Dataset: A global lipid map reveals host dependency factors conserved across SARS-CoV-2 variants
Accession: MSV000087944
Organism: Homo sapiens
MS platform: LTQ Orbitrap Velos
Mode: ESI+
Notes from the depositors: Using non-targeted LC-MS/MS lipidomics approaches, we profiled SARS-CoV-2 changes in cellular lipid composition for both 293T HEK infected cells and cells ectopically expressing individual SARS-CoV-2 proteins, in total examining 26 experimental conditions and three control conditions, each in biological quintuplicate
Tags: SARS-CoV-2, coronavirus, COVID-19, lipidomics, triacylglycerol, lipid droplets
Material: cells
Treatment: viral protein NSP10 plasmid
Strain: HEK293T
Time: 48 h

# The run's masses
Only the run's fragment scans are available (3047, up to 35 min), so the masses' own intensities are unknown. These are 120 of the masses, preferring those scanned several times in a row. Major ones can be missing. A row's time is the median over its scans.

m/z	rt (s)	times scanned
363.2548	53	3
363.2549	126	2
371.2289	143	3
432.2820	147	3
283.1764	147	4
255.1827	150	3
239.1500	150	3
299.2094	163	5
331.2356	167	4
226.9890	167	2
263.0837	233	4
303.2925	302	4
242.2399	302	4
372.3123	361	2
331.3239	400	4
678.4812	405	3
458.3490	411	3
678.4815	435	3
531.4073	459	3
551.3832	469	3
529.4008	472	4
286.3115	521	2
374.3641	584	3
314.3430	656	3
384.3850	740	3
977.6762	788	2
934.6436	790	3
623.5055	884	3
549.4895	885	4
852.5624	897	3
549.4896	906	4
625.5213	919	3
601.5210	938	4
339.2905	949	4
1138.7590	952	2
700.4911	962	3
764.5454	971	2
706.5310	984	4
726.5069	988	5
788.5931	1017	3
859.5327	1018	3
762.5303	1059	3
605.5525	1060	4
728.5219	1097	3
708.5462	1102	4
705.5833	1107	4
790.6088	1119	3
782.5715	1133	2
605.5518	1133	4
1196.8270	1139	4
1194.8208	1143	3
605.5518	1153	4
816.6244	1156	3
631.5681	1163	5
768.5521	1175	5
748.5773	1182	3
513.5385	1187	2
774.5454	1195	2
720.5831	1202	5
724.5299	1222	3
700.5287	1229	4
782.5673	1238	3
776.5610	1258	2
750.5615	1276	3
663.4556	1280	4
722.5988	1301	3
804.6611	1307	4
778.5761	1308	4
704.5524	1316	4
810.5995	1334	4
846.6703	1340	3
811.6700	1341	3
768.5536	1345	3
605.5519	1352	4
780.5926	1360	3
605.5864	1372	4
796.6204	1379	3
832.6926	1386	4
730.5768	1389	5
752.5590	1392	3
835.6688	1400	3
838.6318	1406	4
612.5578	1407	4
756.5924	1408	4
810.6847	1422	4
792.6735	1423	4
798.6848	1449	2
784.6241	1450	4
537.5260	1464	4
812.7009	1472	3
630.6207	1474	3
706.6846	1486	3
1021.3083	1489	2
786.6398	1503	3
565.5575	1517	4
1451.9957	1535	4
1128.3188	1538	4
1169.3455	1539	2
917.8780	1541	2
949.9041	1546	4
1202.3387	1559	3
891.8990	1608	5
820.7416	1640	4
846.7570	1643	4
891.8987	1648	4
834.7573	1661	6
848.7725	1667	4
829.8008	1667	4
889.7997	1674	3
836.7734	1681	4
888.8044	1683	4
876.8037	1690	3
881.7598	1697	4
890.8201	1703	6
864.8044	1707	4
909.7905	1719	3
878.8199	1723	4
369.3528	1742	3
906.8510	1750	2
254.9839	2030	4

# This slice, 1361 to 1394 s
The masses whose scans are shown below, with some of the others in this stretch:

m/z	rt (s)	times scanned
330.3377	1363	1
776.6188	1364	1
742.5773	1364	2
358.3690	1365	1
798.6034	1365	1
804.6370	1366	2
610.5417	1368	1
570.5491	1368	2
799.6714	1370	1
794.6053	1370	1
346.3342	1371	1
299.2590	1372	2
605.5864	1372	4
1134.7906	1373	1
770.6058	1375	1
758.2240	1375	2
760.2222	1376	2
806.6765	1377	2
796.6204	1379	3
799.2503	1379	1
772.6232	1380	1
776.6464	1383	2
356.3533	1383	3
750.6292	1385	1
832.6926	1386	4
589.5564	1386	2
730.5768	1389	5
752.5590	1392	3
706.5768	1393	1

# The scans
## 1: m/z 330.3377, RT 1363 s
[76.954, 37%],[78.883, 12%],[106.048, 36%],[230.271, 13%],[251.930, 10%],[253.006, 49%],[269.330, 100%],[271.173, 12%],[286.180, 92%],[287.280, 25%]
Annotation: Best ion formula, uncertain: C20H44NO2+. Much of the strong signal is not assigned to this ion.

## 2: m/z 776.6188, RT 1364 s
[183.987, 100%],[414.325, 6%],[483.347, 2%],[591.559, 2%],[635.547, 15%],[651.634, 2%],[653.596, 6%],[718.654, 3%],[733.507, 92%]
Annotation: Best ion formula, uncertain: C43H87NO8P+. A better scan would help confirm this.

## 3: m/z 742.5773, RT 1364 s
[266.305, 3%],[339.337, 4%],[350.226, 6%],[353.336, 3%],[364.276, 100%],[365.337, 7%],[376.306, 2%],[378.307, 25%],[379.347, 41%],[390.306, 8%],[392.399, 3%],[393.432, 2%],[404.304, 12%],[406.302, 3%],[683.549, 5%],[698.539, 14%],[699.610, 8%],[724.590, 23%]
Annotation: Best ion formula, uncertain: C42H81NO7P+. A better scan would help confirm this.

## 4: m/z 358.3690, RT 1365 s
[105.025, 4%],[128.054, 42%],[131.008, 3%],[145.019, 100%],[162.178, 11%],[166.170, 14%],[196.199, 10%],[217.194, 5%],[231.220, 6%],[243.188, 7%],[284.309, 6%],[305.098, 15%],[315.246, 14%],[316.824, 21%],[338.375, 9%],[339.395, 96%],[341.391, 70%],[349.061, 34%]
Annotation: Best ion formula, uncertain: C22H48NO2+.

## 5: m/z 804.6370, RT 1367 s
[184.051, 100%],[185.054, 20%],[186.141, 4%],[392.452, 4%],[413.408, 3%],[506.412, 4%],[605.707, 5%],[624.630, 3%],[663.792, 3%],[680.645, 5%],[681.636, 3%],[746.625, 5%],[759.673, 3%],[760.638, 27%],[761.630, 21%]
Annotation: A weak lead: PC 37:1, C45H88NO8P, [M+H]+. The selected precursor is its M+2 isotope peak.

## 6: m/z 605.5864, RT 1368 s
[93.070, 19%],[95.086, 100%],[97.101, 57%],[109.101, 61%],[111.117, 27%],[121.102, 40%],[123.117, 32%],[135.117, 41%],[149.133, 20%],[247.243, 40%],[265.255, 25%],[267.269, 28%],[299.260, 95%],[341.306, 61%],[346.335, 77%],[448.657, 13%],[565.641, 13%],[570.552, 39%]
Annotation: Reads as inorganic or metal-containing ion. A better scan would help confirm this.

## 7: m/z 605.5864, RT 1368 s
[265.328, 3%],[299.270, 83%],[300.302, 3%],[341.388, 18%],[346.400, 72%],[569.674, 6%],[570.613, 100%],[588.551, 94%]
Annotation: Reads as inorganic or metal-containing ion.

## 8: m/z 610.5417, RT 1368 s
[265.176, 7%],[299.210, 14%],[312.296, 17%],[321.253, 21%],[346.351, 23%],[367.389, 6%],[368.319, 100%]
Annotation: Best ion formula, uncertain: C37H72NO5+. A better scan would help confirm this.

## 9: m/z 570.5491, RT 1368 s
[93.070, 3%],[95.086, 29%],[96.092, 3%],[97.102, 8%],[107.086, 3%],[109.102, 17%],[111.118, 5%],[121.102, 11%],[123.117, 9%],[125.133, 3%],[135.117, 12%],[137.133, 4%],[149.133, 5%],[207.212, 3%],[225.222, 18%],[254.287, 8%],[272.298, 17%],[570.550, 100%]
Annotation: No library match. Formula candidates: C35H72NO4+ 0.28. Fragments with one fitting formula: 149.133 C11H17+, 137.133 C10H17+, 135.117 C10H15+, 125.133 C9H17+, 123.117 C9H15+, 121.102 C9H13+, 111.118 C8H15+, 109.102 C8H13+, 107.086 C8H11+, 97.102 C7H13+, 95.086 C7H11+, 93.070 C7H9+.

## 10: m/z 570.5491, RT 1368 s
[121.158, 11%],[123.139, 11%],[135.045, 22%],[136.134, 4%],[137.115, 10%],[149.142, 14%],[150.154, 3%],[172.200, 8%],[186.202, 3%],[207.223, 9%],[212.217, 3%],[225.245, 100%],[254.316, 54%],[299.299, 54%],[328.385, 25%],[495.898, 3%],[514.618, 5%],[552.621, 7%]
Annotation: Best ion formula, uncertain: C35H72NO4+. A better scan would help confirm this. Much of the strong signal is not assigned to this ion.

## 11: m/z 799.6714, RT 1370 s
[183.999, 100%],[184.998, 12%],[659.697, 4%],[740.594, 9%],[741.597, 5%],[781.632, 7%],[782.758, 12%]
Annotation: Best ion formula, uncertain: C46H92N2O6P+. A better scan would help confirm this.

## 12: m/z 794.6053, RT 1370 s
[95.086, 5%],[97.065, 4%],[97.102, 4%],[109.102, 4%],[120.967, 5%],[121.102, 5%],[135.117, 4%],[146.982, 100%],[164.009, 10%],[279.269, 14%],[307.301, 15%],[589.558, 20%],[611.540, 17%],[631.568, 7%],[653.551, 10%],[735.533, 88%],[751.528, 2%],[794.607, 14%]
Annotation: A weak lead: PC O-36:2, C44H86NO7P, [M+Na]+.
Fragment ions: m/z 95.086 C7H11+ | m/z 97.065 C6H9O+ | m/z 121.102 C9H13+ | m/z 146.982 C2H5NaO4P+ | m/z 164.009 C2H8NNaO4P+ | m/z 279.269 C19H35O+ | m/z 307.301 C21H39O+ | m/z 589.558 C39H73O3+ | m/z 735.533 C41H77NaO7P+ | m/z 794.607 C44H86NNaO7P+ (precursor)

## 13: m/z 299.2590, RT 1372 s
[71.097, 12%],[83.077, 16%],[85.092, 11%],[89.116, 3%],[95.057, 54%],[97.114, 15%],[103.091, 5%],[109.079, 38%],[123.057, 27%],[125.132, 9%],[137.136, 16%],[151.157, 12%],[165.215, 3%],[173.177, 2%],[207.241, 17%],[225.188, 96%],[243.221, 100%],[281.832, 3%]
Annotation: Best ion formula, uncertain: C18H35O3+. A better scan would help confirm this. Much of the strong signal is not assigned to this ion.

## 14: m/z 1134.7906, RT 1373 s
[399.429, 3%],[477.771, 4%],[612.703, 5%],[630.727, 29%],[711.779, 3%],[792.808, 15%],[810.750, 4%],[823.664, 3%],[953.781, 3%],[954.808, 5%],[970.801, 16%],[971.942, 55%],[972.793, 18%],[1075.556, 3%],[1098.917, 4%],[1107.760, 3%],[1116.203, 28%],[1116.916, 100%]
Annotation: Best ion formula, uncertain: C60H112NO18+. A better scan would help confirm this.

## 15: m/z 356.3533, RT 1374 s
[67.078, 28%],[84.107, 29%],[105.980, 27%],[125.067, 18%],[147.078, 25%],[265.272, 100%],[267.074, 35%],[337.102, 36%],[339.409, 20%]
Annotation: Best ion formula, uncertain: C22H46NO2+.

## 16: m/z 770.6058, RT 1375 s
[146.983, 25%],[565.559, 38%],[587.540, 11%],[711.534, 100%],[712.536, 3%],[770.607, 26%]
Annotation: Ion C42H86NNaO7P+, likely [M+Na]+ of C42H86NO7P; structure open.
Fragment ions: m/z 146.983 C2H5NaO4P+ | m/z 565.559 C37H73O3+ | m/z 711.534 C39H77NaO7P+ | m/z 770.607 C42H86NNaO7P+ (precursor)

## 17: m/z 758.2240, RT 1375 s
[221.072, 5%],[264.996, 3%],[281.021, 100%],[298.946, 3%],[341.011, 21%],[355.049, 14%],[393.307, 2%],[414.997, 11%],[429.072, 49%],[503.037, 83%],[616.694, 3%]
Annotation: Reads as siloxane background ion. A better scan would help confirm this.

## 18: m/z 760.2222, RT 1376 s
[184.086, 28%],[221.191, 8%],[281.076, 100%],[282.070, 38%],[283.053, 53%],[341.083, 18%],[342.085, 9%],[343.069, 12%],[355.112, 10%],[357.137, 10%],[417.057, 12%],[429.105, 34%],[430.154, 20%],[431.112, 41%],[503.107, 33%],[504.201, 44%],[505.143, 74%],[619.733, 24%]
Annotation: Reads as siloxane background ion. A better scan would help confirm this.

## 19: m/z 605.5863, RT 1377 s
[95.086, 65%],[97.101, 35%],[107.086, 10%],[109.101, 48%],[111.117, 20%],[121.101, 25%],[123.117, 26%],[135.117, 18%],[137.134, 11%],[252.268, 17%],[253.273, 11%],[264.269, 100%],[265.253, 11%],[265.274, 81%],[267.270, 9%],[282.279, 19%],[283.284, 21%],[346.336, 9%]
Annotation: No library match. Formula: undetermined. Fragments with one fitting formula: 135.117 C10H15+, 123.117 C9H15+, 121.101 C9H13+, 111.117 C8H15+, 109.101 C8H13+, 107.086 C8H11+, 97.101 C7H13+, 95.086 C7H11+.

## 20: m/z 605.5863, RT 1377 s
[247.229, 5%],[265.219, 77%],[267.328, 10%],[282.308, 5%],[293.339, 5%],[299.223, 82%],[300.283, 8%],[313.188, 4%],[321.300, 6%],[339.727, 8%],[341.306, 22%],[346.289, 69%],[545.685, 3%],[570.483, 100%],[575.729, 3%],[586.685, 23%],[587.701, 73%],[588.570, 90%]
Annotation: Reads as inorganic or metal-containing ion. A better scan would help confirm this.

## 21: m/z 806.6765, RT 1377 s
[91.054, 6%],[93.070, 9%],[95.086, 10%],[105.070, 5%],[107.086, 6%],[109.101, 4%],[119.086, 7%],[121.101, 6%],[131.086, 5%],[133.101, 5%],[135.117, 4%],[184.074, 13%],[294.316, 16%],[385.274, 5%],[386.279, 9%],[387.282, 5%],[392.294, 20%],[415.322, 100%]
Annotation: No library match. Formula: undetermined. Fragments with one fitting formula: 133.101 C10H13+, 121.101 C9H13+, 119.086 C9H11+, 107.086 C8H11+, 105.070 C8H9+, 95.086 C7H11+, 93.070 C7H9+, 91.054 C7H7+.

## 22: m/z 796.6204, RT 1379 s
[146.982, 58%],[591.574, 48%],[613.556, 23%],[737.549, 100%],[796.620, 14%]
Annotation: Best ion formula, uncertain: C44H88NNaO7P+. Class: Glycerophospholipids.
Fragment ions: m/z 146.982 C2H5NaO4P+ | m/z 591.574 C39H75O3+ | m/z 737.549 C41H79NaO7P+ | m/z 796.620 C44H88NNaO7P+ (precursor)

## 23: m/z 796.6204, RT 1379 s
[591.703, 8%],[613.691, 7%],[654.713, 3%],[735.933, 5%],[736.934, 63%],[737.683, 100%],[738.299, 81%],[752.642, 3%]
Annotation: Best ion formula, uncertain: C44H88NNaO7P+. A better scan would help confirm this. Much of the strong signal is not assigned to this ion.

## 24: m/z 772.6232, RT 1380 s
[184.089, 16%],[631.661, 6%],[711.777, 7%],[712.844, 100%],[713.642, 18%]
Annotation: Best ion formula, uncertain: C44H87NO7P+. Much of the strong signal is not assigned to this ion.

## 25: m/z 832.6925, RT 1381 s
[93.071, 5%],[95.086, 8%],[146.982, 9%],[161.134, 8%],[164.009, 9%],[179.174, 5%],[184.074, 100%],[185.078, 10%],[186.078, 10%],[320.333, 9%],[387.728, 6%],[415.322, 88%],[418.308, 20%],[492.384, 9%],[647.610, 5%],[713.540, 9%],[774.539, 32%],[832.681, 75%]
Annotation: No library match. Formula: undetermined. Fragments with one fitting formula: 95.086 C7H11+, 93.071 C7H9+.

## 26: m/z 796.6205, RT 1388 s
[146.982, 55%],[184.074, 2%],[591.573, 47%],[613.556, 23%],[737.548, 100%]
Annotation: Best ion formula, uncertain: C44H88NNaO7P+. Class: Glycerophospholipids.
Fragment ions: m/z 146.982 C2H5NaO4P+ | m/z 591.573 C39H75O3+ | m/z 737.548 C41H79NaO7P+

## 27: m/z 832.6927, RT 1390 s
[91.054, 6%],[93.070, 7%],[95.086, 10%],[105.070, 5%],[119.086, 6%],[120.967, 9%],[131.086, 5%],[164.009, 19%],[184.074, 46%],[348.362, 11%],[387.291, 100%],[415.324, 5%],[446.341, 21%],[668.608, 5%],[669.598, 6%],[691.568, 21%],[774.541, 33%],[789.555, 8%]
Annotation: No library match. Formula: undetermined. Fragments with one fitting formula: 131.086 C10H11+, 119.086 C9H11+, 95.086 C7H11+, 93.070 C7H9+, 91.054 C7H7+.

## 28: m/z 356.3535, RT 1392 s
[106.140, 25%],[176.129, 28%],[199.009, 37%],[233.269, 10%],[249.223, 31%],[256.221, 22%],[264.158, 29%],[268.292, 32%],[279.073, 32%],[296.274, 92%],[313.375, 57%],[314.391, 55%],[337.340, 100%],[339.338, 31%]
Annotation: The ion is C22H46NO2+. Much of the strong signal is not assigned to this ion.

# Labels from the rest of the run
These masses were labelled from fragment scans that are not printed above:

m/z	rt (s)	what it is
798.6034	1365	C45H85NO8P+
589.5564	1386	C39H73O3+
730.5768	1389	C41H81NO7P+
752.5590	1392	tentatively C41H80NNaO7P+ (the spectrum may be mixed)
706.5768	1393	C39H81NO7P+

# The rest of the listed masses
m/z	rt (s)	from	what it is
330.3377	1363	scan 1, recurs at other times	tentatively C20H44NO2+ (the spectrum may be mixed) (perhaps background, or a peak's tail)
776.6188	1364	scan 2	tentatively C43H87NO8P+
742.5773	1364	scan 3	tentatively C42H81NO7P+
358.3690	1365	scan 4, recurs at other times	tentatively C22H48NO2+ (perhaps background, or a peak's tail)
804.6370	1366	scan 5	perhaps an isotope peak of C45H89NO8P+
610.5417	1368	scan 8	tentatively C37H72NO5+
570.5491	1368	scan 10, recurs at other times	tentatively C35H72NO4+ (the spectrum may be mixed) (perhaps background, or a peak's tail)
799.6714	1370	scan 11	tentatively C46H92N2O6P+
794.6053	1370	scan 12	tentatively PC O-36:2, C44H86NO7P [M+Na]+
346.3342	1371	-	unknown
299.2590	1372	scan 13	tentatively C18H35O3+ (the spectrum may be mixed)
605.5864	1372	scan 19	unknown
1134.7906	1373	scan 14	tentatively C60H112NO18+
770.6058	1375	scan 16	probably C42H86NO7P [M+Na]+
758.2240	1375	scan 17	probably a siloxane background ion
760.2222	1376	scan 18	probably a siloxane background ion
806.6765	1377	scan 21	unknown
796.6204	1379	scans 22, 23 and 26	tentatively C44H88NNaO7P+
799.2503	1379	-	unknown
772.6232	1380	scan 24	tentatively C44H87NO7P+ (the spectrum may be mixed)
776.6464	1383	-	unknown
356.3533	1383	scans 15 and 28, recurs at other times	tentatively C22H46NO2+ (perhaps background, or a peak's tail)
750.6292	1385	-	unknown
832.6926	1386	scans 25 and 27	unknown